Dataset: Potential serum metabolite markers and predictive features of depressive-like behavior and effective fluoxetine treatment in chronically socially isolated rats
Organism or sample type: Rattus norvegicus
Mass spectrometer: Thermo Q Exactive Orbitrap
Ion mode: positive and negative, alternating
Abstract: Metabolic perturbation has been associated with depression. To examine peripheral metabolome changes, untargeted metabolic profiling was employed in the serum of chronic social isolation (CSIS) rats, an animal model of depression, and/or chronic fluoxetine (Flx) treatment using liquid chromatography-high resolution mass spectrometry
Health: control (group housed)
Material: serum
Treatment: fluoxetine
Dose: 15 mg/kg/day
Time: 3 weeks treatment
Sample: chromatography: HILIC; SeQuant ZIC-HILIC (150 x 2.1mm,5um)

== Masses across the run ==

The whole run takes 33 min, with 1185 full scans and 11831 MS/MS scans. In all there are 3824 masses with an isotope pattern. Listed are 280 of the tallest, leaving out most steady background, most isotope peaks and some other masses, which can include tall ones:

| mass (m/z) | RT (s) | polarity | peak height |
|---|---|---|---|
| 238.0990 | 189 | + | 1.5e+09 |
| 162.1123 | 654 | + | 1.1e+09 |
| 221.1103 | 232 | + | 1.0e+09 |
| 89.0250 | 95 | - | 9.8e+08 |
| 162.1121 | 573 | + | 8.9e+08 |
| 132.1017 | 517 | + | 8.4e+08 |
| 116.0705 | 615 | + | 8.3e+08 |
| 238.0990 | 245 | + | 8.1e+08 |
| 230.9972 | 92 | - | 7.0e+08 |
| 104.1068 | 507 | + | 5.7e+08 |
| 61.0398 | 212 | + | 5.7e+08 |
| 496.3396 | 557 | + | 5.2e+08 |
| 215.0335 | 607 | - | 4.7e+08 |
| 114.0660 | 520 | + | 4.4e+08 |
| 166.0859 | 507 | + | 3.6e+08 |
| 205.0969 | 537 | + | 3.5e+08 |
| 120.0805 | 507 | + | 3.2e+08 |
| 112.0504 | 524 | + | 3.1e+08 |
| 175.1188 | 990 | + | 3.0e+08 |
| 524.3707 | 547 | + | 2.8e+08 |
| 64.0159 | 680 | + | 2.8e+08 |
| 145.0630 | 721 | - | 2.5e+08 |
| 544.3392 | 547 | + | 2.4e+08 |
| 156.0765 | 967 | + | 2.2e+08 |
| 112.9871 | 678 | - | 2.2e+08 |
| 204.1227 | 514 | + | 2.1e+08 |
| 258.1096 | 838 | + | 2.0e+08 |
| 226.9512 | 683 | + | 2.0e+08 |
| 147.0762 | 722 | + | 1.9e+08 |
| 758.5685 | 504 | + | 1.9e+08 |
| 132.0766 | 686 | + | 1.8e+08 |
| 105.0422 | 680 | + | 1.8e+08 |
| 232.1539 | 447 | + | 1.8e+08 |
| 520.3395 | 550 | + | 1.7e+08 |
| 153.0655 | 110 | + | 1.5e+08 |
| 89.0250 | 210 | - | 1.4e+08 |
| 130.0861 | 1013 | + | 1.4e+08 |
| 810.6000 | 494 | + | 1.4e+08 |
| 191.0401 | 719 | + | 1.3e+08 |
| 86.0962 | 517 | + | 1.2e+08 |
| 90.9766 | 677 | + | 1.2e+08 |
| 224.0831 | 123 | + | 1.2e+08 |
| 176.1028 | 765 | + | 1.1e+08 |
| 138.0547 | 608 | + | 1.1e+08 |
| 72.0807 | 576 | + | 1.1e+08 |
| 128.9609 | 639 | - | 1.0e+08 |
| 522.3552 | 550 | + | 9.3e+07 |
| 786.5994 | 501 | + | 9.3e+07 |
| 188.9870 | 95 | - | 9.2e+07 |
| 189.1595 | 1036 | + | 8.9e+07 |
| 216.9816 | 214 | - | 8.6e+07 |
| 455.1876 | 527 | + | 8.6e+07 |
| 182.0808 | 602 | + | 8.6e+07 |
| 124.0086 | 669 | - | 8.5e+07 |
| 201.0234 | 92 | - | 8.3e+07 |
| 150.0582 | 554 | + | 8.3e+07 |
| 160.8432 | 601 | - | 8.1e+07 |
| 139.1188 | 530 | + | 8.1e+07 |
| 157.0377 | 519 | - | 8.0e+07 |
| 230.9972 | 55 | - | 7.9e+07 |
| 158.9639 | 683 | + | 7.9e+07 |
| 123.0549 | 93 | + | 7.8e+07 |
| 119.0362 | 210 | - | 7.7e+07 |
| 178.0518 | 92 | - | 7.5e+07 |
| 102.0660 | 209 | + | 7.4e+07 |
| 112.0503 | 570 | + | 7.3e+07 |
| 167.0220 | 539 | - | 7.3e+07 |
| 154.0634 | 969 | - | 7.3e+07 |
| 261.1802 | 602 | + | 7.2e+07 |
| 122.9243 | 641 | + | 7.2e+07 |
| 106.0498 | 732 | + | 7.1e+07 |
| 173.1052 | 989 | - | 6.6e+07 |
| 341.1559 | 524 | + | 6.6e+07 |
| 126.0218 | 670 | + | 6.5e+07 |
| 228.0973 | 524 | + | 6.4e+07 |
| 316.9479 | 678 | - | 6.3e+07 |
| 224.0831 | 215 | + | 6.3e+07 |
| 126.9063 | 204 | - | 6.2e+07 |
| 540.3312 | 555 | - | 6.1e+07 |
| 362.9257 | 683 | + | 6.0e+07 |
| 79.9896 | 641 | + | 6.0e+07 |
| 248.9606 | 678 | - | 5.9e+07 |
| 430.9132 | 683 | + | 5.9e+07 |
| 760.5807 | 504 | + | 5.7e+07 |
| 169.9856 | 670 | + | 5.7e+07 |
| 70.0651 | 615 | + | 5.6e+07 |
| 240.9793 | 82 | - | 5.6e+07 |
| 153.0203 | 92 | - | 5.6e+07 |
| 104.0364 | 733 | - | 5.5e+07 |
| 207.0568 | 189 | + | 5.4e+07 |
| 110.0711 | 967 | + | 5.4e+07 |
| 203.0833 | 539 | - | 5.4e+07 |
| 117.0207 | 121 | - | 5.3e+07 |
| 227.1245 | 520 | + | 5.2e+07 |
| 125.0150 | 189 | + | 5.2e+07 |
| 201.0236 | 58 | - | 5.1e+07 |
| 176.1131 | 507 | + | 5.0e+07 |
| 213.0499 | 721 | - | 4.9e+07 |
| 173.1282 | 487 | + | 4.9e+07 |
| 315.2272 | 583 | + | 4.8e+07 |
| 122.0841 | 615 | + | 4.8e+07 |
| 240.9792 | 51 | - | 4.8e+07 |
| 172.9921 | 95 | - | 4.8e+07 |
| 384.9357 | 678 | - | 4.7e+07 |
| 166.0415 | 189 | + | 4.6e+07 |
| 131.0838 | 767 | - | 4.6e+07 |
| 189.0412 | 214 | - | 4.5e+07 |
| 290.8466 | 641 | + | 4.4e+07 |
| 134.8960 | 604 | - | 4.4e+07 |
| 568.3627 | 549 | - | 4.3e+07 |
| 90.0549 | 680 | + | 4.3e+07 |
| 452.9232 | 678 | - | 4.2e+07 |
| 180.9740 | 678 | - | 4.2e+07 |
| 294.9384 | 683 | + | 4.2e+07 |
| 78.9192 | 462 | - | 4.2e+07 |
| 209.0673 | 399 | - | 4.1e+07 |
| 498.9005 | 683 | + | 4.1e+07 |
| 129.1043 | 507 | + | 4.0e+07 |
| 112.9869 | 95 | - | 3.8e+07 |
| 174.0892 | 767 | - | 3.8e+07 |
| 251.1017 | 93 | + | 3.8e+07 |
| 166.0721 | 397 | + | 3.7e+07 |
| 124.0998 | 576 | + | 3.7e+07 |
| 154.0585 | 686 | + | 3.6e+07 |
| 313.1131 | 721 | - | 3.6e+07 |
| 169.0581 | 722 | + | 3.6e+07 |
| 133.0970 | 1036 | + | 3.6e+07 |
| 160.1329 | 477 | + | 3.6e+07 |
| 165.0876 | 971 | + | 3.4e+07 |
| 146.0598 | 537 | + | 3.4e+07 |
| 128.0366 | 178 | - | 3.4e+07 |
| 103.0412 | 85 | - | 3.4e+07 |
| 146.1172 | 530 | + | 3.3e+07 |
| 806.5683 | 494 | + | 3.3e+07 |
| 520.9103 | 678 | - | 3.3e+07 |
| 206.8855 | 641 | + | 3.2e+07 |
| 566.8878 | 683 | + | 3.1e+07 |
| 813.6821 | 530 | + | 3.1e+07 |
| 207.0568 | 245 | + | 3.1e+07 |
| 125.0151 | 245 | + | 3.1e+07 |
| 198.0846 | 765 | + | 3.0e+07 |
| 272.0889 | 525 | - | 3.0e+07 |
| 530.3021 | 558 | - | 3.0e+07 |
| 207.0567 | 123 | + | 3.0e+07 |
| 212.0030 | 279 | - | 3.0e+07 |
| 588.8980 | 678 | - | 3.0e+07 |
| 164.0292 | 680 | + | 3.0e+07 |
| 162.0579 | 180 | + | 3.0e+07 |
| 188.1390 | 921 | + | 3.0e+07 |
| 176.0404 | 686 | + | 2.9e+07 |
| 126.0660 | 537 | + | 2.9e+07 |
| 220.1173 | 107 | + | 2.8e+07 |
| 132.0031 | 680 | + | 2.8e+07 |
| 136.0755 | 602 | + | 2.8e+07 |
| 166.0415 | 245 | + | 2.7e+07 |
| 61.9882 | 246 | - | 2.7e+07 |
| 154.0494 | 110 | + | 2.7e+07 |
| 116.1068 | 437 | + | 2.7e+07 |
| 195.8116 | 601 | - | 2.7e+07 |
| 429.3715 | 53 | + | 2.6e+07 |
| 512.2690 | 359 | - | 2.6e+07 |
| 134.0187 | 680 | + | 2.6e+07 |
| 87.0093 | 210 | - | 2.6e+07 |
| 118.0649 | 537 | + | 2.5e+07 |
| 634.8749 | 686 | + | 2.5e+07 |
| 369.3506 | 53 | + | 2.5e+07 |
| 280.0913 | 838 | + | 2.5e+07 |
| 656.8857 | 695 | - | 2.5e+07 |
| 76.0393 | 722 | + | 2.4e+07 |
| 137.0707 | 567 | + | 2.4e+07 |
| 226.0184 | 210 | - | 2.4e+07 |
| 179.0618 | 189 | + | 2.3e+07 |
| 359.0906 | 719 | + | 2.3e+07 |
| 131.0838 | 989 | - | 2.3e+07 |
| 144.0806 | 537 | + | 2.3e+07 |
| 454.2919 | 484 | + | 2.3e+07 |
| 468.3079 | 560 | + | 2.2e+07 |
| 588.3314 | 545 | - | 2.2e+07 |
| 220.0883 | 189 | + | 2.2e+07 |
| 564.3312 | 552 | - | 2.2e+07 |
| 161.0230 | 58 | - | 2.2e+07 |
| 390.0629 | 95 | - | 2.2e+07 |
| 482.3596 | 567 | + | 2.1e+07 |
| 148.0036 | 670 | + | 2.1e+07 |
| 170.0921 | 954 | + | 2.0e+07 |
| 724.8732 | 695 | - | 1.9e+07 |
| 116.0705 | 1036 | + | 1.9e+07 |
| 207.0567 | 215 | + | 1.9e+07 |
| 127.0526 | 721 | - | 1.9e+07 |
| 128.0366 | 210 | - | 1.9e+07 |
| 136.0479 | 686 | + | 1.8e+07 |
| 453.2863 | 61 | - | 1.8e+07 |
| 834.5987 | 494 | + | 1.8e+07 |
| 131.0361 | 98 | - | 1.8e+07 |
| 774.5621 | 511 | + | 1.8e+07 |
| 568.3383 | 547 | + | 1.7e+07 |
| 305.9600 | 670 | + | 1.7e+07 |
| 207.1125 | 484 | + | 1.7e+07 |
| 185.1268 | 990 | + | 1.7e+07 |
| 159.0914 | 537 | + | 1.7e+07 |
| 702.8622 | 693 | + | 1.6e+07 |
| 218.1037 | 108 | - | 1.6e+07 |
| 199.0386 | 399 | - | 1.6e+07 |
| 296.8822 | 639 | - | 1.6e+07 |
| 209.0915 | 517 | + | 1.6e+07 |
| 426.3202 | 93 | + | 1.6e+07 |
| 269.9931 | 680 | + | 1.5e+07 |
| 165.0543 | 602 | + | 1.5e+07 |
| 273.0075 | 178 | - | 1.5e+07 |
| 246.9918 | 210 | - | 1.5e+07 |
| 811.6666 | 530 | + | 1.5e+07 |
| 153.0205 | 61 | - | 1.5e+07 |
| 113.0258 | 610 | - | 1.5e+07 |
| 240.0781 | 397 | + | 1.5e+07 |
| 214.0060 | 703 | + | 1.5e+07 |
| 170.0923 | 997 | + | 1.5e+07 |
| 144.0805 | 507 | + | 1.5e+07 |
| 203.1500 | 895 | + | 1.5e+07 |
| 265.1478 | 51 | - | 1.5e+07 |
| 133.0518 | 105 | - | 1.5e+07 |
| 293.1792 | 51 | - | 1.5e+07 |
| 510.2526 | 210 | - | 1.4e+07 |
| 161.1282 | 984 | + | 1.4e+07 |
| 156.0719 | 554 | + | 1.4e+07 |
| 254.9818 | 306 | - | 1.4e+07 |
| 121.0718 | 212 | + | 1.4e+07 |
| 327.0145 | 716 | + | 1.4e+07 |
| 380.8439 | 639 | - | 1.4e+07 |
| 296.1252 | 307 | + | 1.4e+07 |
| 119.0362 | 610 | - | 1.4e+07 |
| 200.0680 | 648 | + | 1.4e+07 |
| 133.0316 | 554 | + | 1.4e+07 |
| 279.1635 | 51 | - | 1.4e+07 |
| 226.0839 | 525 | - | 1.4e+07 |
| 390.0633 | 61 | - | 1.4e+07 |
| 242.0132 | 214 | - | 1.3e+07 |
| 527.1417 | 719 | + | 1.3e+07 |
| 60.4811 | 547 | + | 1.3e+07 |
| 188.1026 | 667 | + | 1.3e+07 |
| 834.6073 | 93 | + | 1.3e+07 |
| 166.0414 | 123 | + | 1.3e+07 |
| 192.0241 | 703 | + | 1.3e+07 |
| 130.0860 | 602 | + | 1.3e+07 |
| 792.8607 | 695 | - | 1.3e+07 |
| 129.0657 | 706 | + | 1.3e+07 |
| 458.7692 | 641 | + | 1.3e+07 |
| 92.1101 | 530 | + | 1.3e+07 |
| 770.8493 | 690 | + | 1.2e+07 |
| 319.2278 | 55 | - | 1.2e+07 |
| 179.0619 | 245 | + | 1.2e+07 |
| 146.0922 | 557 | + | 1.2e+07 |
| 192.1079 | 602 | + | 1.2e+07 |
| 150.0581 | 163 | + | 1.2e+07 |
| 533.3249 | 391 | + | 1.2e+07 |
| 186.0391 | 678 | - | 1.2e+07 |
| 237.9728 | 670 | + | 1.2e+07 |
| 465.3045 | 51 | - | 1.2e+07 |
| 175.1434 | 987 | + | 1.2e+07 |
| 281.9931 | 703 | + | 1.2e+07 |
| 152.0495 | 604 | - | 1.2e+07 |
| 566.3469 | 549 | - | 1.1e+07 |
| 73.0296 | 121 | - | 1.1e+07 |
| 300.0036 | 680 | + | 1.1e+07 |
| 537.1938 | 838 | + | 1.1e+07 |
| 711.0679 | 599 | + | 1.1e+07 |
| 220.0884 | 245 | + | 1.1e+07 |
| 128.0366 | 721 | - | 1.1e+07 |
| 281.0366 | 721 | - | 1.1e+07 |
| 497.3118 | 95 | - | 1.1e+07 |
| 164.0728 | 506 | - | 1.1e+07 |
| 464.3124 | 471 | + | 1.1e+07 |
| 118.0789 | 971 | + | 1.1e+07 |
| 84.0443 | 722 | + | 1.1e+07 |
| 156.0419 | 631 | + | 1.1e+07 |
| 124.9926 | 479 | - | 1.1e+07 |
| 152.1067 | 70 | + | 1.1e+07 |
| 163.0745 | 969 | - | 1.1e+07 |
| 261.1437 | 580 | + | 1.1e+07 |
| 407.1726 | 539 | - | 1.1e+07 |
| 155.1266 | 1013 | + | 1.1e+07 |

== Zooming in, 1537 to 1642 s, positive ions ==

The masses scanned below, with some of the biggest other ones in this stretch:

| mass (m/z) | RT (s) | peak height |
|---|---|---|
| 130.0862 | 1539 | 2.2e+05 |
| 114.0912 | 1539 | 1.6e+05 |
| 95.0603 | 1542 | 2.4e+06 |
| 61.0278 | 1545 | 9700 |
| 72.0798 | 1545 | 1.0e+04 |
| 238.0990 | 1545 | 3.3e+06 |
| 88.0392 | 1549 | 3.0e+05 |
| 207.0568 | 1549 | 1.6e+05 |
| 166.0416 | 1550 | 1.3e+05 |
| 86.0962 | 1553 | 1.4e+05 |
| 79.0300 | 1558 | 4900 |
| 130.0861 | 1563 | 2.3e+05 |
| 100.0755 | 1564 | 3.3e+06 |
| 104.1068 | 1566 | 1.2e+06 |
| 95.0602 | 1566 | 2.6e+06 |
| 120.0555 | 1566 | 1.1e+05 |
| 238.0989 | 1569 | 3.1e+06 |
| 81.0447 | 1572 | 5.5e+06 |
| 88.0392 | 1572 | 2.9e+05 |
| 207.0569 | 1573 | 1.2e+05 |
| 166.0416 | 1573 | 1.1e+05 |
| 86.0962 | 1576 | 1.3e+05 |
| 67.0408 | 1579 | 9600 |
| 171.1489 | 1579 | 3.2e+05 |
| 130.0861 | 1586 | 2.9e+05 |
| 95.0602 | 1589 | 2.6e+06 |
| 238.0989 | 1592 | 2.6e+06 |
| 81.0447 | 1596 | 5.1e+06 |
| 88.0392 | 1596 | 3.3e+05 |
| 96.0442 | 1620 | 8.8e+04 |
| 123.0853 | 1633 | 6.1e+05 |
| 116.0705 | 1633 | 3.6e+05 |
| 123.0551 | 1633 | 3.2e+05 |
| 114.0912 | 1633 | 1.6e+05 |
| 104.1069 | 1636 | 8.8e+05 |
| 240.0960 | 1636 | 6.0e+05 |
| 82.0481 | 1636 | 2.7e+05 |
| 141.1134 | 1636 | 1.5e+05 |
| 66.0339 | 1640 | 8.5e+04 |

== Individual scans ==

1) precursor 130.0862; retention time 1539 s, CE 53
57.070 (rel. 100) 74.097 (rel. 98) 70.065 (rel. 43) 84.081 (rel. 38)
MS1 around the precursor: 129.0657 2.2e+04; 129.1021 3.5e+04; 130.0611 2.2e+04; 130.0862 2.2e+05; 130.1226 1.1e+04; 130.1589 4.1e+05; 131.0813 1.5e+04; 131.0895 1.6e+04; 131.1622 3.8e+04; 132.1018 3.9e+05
Ion formula C6H12NO2+; adduct and structure open.
Annotated peaks:
m/z 84.081 C5H10N+ loss of CH2O2
m/z 74.097 C4H12N+ loss of C2O2
m/z 70.065 C4H8N+ loss of C2H4O2
m/z 57.070 C4H9+ loss of C2H3NO2
Possible structures for C6H11NO2 [M+H]+ (probability):
34% Pipecolic acid, O=C(O)C1CCCCN1
66% none of these

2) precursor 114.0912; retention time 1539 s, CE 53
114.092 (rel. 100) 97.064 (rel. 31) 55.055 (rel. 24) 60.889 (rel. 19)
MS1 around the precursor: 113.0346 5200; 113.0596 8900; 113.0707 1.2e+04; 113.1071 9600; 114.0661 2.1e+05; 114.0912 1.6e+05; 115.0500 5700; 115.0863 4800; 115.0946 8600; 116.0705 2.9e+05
Ion formula C6H12NO+; adduct and structure open.
Annotated peaks:
m/z 114.092 precursor
m/z 97.064 C6H9O+ loss of NH3
m/z 55.055 C4H7+ loss of C2H5NO

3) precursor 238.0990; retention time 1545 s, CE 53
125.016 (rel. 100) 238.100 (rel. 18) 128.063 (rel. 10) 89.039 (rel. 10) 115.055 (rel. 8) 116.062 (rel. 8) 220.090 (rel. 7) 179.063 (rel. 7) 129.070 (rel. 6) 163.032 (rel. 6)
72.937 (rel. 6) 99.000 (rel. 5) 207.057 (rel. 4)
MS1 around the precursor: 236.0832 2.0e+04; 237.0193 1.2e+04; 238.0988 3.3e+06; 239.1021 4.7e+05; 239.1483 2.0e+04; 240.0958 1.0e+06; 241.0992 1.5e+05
C13H16ClNO, seen as [M+H]+. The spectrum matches Ketamine, CNC1(c2ccccc2Cl)CCCCC1=O (MSI level 2). Regioisomers cannot be ruled out by MS2.
Annotated peaks:
m/z 238.100 precursor
m/z 163.032 C10H8Cl+ loss of C3H9NO
m/z 129.070 C10H9+ loss of C3H8ClNO
m/z 128.063 C10H8+•
m/z 125.016 C7H6Cl+ chlorobenzyl
m/z 115.055 C9H7+ loss of C4H10ClNO
m/z 99.000 C5H4Cl+ loss of C8H13NO
m/z 89.039 C7H5+ loss of C6H12ClNO

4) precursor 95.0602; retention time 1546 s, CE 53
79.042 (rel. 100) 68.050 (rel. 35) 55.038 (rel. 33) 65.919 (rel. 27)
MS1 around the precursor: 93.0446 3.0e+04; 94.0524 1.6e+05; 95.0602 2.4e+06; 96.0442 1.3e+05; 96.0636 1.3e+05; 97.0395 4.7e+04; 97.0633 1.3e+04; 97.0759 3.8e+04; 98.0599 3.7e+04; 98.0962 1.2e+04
Ion formula C5H7N2+; adduct and structure open.
Annotated peaks:
m/z 79.042 C5H5N+•
m/z 68.050 C4H6N+ loss of HCN

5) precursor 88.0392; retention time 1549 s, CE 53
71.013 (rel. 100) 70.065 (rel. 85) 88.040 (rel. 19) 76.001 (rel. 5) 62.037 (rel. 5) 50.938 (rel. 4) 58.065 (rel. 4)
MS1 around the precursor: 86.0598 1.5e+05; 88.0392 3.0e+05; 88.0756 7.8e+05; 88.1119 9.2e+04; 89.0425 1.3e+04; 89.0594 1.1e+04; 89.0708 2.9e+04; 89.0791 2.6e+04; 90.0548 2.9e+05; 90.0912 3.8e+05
Ion formula C3H6NO2+; adduct and structure open.
Annotated peaks:
m/z 88.040 precursor
m/z 71.013 C3H3O2+ loss of NH3

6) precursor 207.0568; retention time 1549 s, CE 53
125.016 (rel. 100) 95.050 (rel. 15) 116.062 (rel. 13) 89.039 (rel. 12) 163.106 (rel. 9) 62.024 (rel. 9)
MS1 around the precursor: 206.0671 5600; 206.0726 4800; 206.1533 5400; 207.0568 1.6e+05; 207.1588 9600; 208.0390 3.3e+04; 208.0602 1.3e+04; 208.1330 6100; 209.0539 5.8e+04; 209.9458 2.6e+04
Ion formula C12H12ClO+; adduct and structure open.
Annotated peaks:
m/z 125.016 C7H6Cl+ loss of C5H6O
m/z 116.062 C9H8+•
m/z 95.050 C6H7O+ loss of C6H5Cl
m/z 89.039 C7H5+ loss of C5H7ClO

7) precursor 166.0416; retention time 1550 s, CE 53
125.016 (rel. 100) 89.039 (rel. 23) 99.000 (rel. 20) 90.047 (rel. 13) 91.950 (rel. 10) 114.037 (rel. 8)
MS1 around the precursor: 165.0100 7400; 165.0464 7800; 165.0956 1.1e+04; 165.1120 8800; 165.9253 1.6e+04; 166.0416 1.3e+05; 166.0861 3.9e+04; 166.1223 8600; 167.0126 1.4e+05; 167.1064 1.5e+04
Ion formula C9H9ClN+; adduct and structure open.
Annotated peaks:
m/z 125.016 C7H6Cl+ loss of C2H3N
m/z 99.000 C5H4Cl+ loss of C4H5N
m/z 90.047 C7H6+•
m/z 89.039 C7H5+ loss of C2H4ClN

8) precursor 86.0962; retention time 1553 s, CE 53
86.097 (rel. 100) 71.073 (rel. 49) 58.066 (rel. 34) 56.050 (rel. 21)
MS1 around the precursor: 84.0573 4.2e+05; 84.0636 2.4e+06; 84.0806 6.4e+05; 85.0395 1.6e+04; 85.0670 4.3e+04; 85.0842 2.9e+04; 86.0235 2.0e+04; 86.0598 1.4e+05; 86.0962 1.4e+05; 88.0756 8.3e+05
Ion formula C5H12N+; adduct and structure open.
Annotated peaks:
m/z 86.097 precursor
m/z 58.066 C3H8N+ loss of C2H4
m/z 56.050 C3H6N+ loss of C2H6

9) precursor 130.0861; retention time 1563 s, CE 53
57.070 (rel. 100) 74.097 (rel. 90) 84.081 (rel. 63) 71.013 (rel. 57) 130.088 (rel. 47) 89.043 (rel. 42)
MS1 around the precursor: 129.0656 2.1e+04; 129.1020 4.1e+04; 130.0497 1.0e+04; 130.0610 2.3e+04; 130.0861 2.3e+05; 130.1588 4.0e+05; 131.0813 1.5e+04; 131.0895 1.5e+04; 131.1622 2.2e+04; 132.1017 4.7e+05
Ion formula C6H12NO2+; adduct and structure open.
Annotated peaks:
m/z 130.088 precursor
m/z 84.081 C5H10N+ loss of CH2O2
m/z 74.097 C4H12N+ loss of C2O2
m/z 71.013 C3H3O2+ loss of C3H9N
m/z 57.070 C4H9+ loss of C2H3NO2

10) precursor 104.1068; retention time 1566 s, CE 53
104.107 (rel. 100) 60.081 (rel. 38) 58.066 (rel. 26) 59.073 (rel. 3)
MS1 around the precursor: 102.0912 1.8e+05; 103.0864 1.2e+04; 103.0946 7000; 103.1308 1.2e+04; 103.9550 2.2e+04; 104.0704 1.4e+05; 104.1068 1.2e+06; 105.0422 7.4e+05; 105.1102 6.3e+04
C5H14NO, seen as [M]+; assigned to Choline, C[N+](C)(C)CCO.
Annotated peaks:
m/z 104.107 precursor
m/z 60.081 C3H10N+ protonated trimethylamine
m/z 58.066 C3H8N+ dimethyliminium
Possible structures for C5H14NO [M]+ (probability):
92% Choline, C[N+](C)(C)CCO
8% none of these

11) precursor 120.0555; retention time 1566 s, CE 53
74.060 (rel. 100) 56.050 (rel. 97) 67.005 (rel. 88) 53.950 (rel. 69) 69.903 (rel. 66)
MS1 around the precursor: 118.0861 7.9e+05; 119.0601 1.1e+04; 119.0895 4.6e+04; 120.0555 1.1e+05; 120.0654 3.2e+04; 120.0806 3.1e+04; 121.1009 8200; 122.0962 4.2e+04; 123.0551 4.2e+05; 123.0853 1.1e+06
Tentative composition C6H6N3+. Much of the strong signal is not assigned to this ion.

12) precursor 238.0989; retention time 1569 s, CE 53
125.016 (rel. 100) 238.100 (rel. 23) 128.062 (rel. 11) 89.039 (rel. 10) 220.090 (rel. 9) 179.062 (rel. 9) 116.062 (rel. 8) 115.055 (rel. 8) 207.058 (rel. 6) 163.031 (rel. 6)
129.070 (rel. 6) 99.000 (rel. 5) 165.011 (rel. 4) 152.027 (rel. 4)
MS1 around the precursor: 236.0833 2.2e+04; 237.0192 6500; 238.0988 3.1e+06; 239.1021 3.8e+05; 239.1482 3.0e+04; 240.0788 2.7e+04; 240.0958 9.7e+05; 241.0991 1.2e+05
[M+H]+ of Ketamine (C13H16ClNO); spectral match. C1CCCC(NC)(c2ccccc2Cl)C1=O Stereochemistry is not determined.
Annotated peaks:
m/z 238.100 precursor
m/z 165.011 C9H6ClO+ loss of C4H11N
m/z 163.031 C10H8Cl+ loss of C3H9NO
m/z 152.027 C8H7ClN+ loss of C5H10O
m/z 129.070 C10H9+ loss of C3H8ClNO
m/z 128.062 C10H8+•
m/z 125.016 C7H6Cl+ chlorobenzyl
m/z 115.055 C9H7+ loss of C4H10ClNO
m/z 99.000 C5H4Cl+ loss of C8H13NO
m/z 89.039 C7H5+ loss of C6H12ClNO

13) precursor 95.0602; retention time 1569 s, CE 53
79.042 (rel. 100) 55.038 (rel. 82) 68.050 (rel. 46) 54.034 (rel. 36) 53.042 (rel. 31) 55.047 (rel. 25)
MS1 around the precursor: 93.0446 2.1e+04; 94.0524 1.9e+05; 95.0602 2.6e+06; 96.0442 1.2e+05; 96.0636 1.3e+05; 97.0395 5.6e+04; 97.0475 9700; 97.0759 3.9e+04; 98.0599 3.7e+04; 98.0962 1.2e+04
Ion formula C5H7N2+; adduct and structure open.
Annotated peaks:
m/z 79.042 C5H5N+•
m/z 68.050 C4H6N+ loss of HCN
m/z 54.034 C3H4N+ loss of C2H3N

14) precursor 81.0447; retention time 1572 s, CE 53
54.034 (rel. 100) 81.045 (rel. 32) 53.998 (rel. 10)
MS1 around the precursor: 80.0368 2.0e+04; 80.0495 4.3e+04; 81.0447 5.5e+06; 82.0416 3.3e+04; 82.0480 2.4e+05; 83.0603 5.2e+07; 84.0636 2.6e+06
Ion C4H5N2+, likely [M+H]+ of C4H4N2; structure open.
Annotated peaks:
m/z 81.045 precursor
m/z 54.034 C3H4N+ loss of HCN

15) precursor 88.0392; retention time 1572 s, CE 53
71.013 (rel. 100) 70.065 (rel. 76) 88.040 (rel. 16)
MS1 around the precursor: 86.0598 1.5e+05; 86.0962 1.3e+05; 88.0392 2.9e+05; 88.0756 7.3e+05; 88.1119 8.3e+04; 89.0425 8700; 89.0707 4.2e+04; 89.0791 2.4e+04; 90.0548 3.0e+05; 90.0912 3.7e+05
Ion formula C3H6NO2+; adduct and structure open.
Annotated peaks:
m/z 88.040 precursor
m/z 71.013 C3H3O2+ loss of NH3

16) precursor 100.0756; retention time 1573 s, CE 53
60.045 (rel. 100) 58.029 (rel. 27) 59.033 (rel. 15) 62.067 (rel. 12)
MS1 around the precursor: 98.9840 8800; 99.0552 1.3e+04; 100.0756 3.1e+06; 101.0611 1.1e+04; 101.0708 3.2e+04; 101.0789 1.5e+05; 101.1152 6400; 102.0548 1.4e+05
Ion formula C5H10NO+; adduct and structure open.
Annotated peaks:
m/z 60.045 C2H6NO+ loss of C3H4
m/z 58.029 C2H4NO+ loss of C3H6

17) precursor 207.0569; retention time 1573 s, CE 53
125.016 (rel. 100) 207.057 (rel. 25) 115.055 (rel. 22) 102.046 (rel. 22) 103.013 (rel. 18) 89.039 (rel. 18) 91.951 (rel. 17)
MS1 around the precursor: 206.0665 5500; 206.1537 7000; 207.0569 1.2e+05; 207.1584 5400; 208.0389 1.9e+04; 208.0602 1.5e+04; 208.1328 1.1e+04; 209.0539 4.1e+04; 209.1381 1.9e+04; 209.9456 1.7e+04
Ion formula C12H12ClO+; adduct and structure open.
Annotated peaks:
m/z 207.057 precursor
m/z 125.016 C7H6Cl+ loss of C5H6O
m/z 115.055 C9H7+ loss of C3H5ClO
m/z 102.046 C8H6+•
m/z 89.039 C7H5+ loss of C5H7ClO

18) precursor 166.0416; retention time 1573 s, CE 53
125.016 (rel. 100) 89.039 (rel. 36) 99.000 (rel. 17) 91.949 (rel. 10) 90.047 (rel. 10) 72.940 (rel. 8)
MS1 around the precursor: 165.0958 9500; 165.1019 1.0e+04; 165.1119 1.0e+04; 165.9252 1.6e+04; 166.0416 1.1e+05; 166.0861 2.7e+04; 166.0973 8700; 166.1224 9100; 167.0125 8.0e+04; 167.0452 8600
Ion formula C9H9ClN+; adduct and structure open. Likely class: Benzene and substituted derivatives.
Annotated peaks:
m/z 125.016 C7H6Cl+ loss of C2H3N
m/z 99.000 C5H4Cl+ loss of C4H5N
m/z 90.047 C7H6+•
m/z 89.039 C7H5+ loss of C2H4ClN

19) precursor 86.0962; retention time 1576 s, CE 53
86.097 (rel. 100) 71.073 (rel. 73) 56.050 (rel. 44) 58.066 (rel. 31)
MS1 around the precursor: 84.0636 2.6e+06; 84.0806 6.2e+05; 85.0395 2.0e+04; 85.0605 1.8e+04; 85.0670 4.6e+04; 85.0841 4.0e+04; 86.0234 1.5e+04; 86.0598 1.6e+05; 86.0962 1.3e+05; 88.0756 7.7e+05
Ion formula C5H12N+; adduct and structure open.
Annotated peaks:
m/z 86.097 precursor
m/z 58.066 C3H8N+ loss of C2H4
m/z 56.050 C3H6N+ loss of C2H6

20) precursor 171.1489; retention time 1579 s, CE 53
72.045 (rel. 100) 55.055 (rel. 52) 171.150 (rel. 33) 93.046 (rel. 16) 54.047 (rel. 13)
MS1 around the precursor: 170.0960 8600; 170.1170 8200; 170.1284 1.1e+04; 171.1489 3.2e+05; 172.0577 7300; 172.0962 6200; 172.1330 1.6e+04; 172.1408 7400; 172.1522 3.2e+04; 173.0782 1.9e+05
Ion formula C9H19N2O+; adduct and structure open.
Annotated peaks:
m/z 171.150 precursor
m/z 72.045 C3H6NO+ loss of C6H13N
m/z 55.055 C4H7+ loss of C5H12N2O
Possible structures for C9H18N2O [M+H]+ (probability):
24% 3-Cyclohexyl-1,1-dimethylurea, CN(C)C(=O)NC1CCCCC1
76% none of these

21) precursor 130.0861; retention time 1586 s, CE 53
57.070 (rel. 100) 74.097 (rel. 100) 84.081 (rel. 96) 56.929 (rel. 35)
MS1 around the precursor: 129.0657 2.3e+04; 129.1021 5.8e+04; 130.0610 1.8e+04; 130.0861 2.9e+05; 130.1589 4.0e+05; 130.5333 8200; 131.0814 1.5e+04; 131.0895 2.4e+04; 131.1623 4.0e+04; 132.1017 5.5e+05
Ion formula C6H12NO2+; adduct and structure open.
Annotated peaks:
m/z 84.081 C5H10N+ loss of CH2O2
m/z 74.097 C4H12N+ loss of C2O2
m/z 57.070 C4H9+ loss of C2H3NO2
Possible structures for C6H11NO2 [M+H]+ (probability):
10% Pipecolic acid, O=C(O)C1CCCCN1
90% none of these

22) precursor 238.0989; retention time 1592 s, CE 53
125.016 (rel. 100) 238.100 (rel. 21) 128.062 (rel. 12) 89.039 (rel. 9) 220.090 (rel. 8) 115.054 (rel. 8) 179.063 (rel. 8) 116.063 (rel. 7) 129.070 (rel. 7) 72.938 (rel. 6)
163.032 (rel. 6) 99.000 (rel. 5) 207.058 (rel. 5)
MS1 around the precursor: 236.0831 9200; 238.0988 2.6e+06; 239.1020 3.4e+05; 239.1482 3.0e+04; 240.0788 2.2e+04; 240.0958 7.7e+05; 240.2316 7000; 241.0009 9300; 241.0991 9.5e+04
Formula C13H16ClNO, ion [M+H]+. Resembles Ketamine (CNC1(c2ccccc2Cl)CCCCC1=O) but not peak for peak; possibly an isomer.
Annotated peaks:
m/z 238.100 precursor
m/z 163.032 C10H8Cl+ loss of C3H9NO
m/z 129.070 C10H9+ loss of C3H8ClNO
m/z 128.062 C10H8+•
m/z 125.016 C7H6Cl+ loss of C6H11NO
m/z 115.054 C9H7+ loss of C4H10ClNO
m/z 99.000 C5H4Cl+ loss of C8H13NO
m/z 89.039 C7H5+ loss of C6H12ClNO

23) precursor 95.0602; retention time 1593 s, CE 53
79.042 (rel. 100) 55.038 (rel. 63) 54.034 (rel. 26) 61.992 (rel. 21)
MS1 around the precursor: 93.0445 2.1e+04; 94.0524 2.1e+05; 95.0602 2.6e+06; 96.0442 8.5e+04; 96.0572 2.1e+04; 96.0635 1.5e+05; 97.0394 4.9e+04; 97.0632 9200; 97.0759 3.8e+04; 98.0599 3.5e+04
Ion formula C5H7N2+; adduct and structure open.
Annotated peaks:
m/z 79.042 C5H5N+•
m/z 54.034 C3H4N+ loss of C2H3N

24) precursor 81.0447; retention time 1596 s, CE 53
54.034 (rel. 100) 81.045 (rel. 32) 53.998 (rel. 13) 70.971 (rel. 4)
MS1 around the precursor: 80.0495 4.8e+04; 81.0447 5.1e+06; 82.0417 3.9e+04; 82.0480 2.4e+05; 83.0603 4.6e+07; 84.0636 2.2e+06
Ion formula C4H5N2+; adduct and structure open.
Annotated peaks:
m/z 81.045 precursor
m/z 54.034 C3H4N+ loss of HCN
Possible structures for C4H4N2 [M+H]+ (probability):
14% Pyrimidine, c1cncnc1
8% Pyrazine, c1cnccn1
78% none of these

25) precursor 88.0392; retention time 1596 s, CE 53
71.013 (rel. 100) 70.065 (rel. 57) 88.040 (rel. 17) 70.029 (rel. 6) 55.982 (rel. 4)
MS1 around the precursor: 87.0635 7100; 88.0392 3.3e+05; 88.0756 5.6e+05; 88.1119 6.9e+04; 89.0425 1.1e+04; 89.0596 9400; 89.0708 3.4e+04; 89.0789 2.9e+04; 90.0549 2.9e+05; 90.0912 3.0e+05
Ion formula C3H6NO2+; adduct and structure open.
Annotated peaks:
m/z 88.040 precursor
m/z 71.013 C3H3O2+ loss of NH3
m/z 70.029 C3H4NO+ loss of H2O

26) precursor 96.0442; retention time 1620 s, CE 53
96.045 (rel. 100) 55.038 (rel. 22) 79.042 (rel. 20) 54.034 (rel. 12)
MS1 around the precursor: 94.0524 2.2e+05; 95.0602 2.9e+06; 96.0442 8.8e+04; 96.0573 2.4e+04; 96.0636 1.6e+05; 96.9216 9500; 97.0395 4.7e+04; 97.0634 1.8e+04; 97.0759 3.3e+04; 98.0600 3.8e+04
Ion formula C5H6NO+; adduct and structure open. May be an in-source fragment. The spectrum may be mixed.
Annotated peaks:
m/z 96.045 precursor
m/z 79.042 C5H5N+•
m/z 54.034 C3H4N+ loss of C2H2O

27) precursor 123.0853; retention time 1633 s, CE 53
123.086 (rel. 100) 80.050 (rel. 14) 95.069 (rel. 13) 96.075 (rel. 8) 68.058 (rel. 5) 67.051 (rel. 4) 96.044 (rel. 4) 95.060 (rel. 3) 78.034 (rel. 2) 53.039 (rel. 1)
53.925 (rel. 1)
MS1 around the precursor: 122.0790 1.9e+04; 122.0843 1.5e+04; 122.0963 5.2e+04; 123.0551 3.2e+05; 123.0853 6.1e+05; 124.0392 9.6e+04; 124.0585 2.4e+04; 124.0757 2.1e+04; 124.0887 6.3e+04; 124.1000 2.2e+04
Precursor loses HCN to 96.075. No confident formula. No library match.

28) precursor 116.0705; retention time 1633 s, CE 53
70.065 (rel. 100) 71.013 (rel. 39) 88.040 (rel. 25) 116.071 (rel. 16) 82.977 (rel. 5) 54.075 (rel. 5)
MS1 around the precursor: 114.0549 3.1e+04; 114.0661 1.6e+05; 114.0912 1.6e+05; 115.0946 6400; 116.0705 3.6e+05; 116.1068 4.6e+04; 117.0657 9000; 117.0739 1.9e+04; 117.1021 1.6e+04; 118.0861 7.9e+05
Tentatively Proline, O=C(O)C1CCCN1 (C5H9NO2, [M+H]+). Likely class: Carboxylic acids and derivatives.
Annotated peaks:
m/z 116.071 precursor
m/z 88.040 C3H6NO2+ loss of C2H4
m/z 71.013 C3H3O2+ loss of C2H7N
m/z 70.065 C4H8N+ loss of CH2O2
Possible structures for C5H9NO2 [M+H]+ (probability):
59% Proline, O=C(O)C1CCCN1
41% none of these

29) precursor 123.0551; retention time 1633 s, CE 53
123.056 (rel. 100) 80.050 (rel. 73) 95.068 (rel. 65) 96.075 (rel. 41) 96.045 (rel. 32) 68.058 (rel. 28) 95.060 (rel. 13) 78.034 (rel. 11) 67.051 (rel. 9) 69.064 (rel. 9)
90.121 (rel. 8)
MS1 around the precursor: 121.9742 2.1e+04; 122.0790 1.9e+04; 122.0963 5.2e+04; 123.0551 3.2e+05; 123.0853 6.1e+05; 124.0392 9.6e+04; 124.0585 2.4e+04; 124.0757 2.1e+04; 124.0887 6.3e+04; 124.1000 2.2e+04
Ion formula C6H7N2O+; adduct and structure open. A better scan would help confirm this. The spectrum may be mixed.

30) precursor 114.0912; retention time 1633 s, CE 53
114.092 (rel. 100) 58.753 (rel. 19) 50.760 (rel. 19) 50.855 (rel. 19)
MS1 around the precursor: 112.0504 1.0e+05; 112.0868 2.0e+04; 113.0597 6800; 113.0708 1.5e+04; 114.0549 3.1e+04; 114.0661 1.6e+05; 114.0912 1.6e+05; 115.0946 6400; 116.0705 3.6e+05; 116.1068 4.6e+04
Tentative composition C6H12NO+. A better scan would help confirm this. The spectrum may be mixed.

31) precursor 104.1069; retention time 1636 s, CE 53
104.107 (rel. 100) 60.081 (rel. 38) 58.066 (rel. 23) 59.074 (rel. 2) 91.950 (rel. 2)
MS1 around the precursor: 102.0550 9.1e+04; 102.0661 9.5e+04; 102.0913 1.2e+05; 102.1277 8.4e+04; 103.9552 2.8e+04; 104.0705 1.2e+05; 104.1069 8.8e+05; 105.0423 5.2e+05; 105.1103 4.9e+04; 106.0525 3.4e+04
Tentatively Choline, C[N+](C)(C)CCO (C5H14NO, [M]+). Likely class: Organonitrogen compounds.
Annotated peaks:
m/z 104.107 precursor
m/z 60.081 C3H10N+ loss of C2H4O
m/z 58.066 C3H8N+ loss of C2H6O
Possible structures for C5H14NO [M]+ (probability):
67% Choline, C[N+](C)(C)CCO
33% none of these

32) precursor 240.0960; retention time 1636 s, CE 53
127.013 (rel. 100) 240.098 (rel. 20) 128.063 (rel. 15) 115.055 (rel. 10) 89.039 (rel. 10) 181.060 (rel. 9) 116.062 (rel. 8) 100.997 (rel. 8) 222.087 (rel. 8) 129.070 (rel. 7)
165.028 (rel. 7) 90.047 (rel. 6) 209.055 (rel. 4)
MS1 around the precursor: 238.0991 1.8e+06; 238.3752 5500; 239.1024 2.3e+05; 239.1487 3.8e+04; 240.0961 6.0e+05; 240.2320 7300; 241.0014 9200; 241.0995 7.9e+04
Ion formula C13H17ClNO+; adduct and structure open. What was isolated is the M+2 isotope of that ion.

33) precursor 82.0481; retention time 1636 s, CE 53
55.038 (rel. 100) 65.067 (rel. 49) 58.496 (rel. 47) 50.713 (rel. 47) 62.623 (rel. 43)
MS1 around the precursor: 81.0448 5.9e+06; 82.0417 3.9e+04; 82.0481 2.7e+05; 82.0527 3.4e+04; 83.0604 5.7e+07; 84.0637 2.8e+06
Ion formula C4H5N2+; adduct and structure open. What was isolated is the M+1 isotope of that ion.

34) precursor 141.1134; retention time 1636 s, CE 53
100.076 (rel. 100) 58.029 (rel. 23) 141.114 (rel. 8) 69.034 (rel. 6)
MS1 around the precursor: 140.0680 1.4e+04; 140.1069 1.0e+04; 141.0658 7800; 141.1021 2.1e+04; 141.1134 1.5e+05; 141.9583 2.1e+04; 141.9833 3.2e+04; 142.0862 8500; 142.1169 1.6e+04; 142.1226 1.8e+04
Tentative composition C6H13N4+. Much of the strong signal is not assigned to this ion.

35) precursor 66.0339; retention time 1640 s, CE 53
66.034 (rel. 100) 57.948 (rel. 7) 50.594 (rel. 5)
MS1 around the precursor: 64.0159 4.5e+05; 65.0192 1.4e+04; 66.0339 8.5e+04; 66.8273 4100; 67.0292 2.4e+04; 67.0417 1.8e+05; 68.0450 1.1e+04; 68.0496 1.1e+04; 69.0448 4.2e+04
Tentative composition C4H4N+. Another ion of the same compound would help confirm this.

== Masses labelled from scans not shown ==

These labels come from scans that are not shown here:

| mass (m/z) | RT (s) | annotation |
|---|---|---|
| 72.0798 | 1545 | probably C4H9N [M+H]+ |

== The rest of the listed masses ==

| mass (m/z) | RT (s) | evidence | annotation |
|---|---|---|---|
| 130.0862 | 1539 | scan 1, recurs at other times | C6H12NO2+ (perhaps background, or a peak's tail) |
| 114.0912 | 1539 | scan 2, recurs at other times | C6H12NO+ (perhaps background, or a peak's tail) |
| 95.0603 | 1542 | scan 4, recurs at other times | C5H7N2+ (perhaps background, or a peak's tail) |
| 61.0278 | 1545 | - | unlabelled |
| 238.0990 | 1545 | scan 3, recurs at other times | putatively Ketamine, C13H16ClNO [M+H]+ (perhaps background, or a peak's tail) |
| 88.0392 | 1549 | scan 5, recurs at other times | C3H6NO2+ (perhaps background, or a peak's tail) |
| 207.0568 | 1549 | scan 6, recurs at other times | C12H12ClO+ (perhaps background, or a peak's tail) |
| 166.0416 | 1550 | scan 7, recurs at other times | C9H9ClN+ (perhaps background, or a peak's tail) |
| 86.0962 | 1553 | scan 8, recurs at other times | C5H12N+ (perhaps background, or a peak's tail) |
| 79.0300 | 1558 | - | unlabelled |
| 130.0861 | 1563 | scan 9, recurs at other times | C6H12NO2+ (perhaps background, or a peak's tail) |
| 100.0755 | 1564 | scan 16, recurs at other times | C5H10NO+ (perhaps background, or a peak's tail) |
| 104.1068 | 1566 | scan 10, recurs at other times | Choline, C5H14NO [M]+ (perhaps background, or a peak's tail) |
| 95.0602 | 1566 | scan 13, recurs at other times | C5H7N2+ (perhaps background, or a peak's tail) |
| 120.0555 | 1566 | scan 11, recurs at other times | tentatively C6H6N3+ (the spectrum may be mixed) (perhaps background, or a peak's tail) |
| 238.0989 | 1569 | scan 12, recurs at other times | putatively Ketamine, C13H16ClNO [M+H]+ (perhaps background, or a peak's tail) |
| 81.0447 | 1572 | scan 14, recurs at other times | probably C4H4N2 [M+H]+ (perhaps background, or a peak's tail) |
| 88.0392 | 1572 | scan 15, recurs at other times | C3H6NO2+ (perhaps background, or a peak's tail) |
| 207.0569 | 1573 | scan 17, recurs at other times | C12H12ClO+ (perhaps background, or a peak's tail) |
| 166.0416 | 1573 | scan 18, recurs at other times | C9H9ClN+ (perhaps background, or a peak's tail) |
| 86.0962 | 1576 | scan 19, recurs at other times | C5H12N+ (perhaps background, or a peak's tail) |
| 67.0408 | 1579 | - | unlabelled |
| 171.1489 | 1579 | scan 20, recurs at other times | C9H19N2O+ (perhaps background, or a peak's tail) |
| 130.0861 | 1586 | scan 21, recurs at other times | C6H12NO2+ (perhaps background, or a peak's tail) |
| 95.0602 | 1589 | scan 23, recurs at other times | C5H7N2+ (perhaps background, or a peak's tail) |
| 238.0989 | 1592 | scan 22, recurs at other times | tentatively Ketamine or an isomer, C13H16ClNO [M+H]+ (perhaps background, or a peak's tail) |
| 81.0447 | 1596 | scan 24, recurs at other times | C4H5N2+ (perhaps background, or a peak's tail) |
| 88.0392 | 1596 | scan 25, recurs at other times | C3H6NO2+ (perhaps background, or a peak's tail) |
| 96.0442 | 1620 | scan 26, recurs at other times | C5H6NO+ (the spectrum may be mixed) (perhaps background, or a peak's tail) |
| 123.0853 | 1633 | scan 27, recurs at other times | unlabelled (perhaps background, or a peak's tail) |
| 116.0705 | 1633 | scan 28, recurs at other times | tentatively Proline, C5H9NO2 [M+H]+ (perhaps background, or a peak's tail) |
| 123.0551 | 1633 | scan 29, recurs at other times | probably C6H7N2O+ (the spectrum may be mixed) (perhaps background, or a peak's tail) |
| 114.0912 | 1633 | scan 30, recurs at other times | tentatively C6H12NO+ (the spectrum may be mixed) (perhaps background, or a peak's tail) |
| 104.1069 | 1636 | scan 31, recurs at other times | tentatively Choline, C5H14NO [M]+ (perhaps background, or a peak's tail) |
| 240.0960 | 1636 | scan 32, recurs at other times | perhaps an isotope peak of C13H17ClNO+ (perhaps background, or a peak's tail) |
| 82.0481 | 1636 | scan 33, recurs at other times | perhaps an isotope peak of C4H5N2+ (perhaps background, or a peak's tail) |
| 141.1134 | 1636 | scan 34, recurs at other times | tentatively C6H13N4+ (the spectrum may be mixed) (perhaps background, or a peak's tail) |
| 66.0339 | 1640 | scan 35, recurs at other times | tentatively C4H4N+ (perhaps background, or a peak's tail) |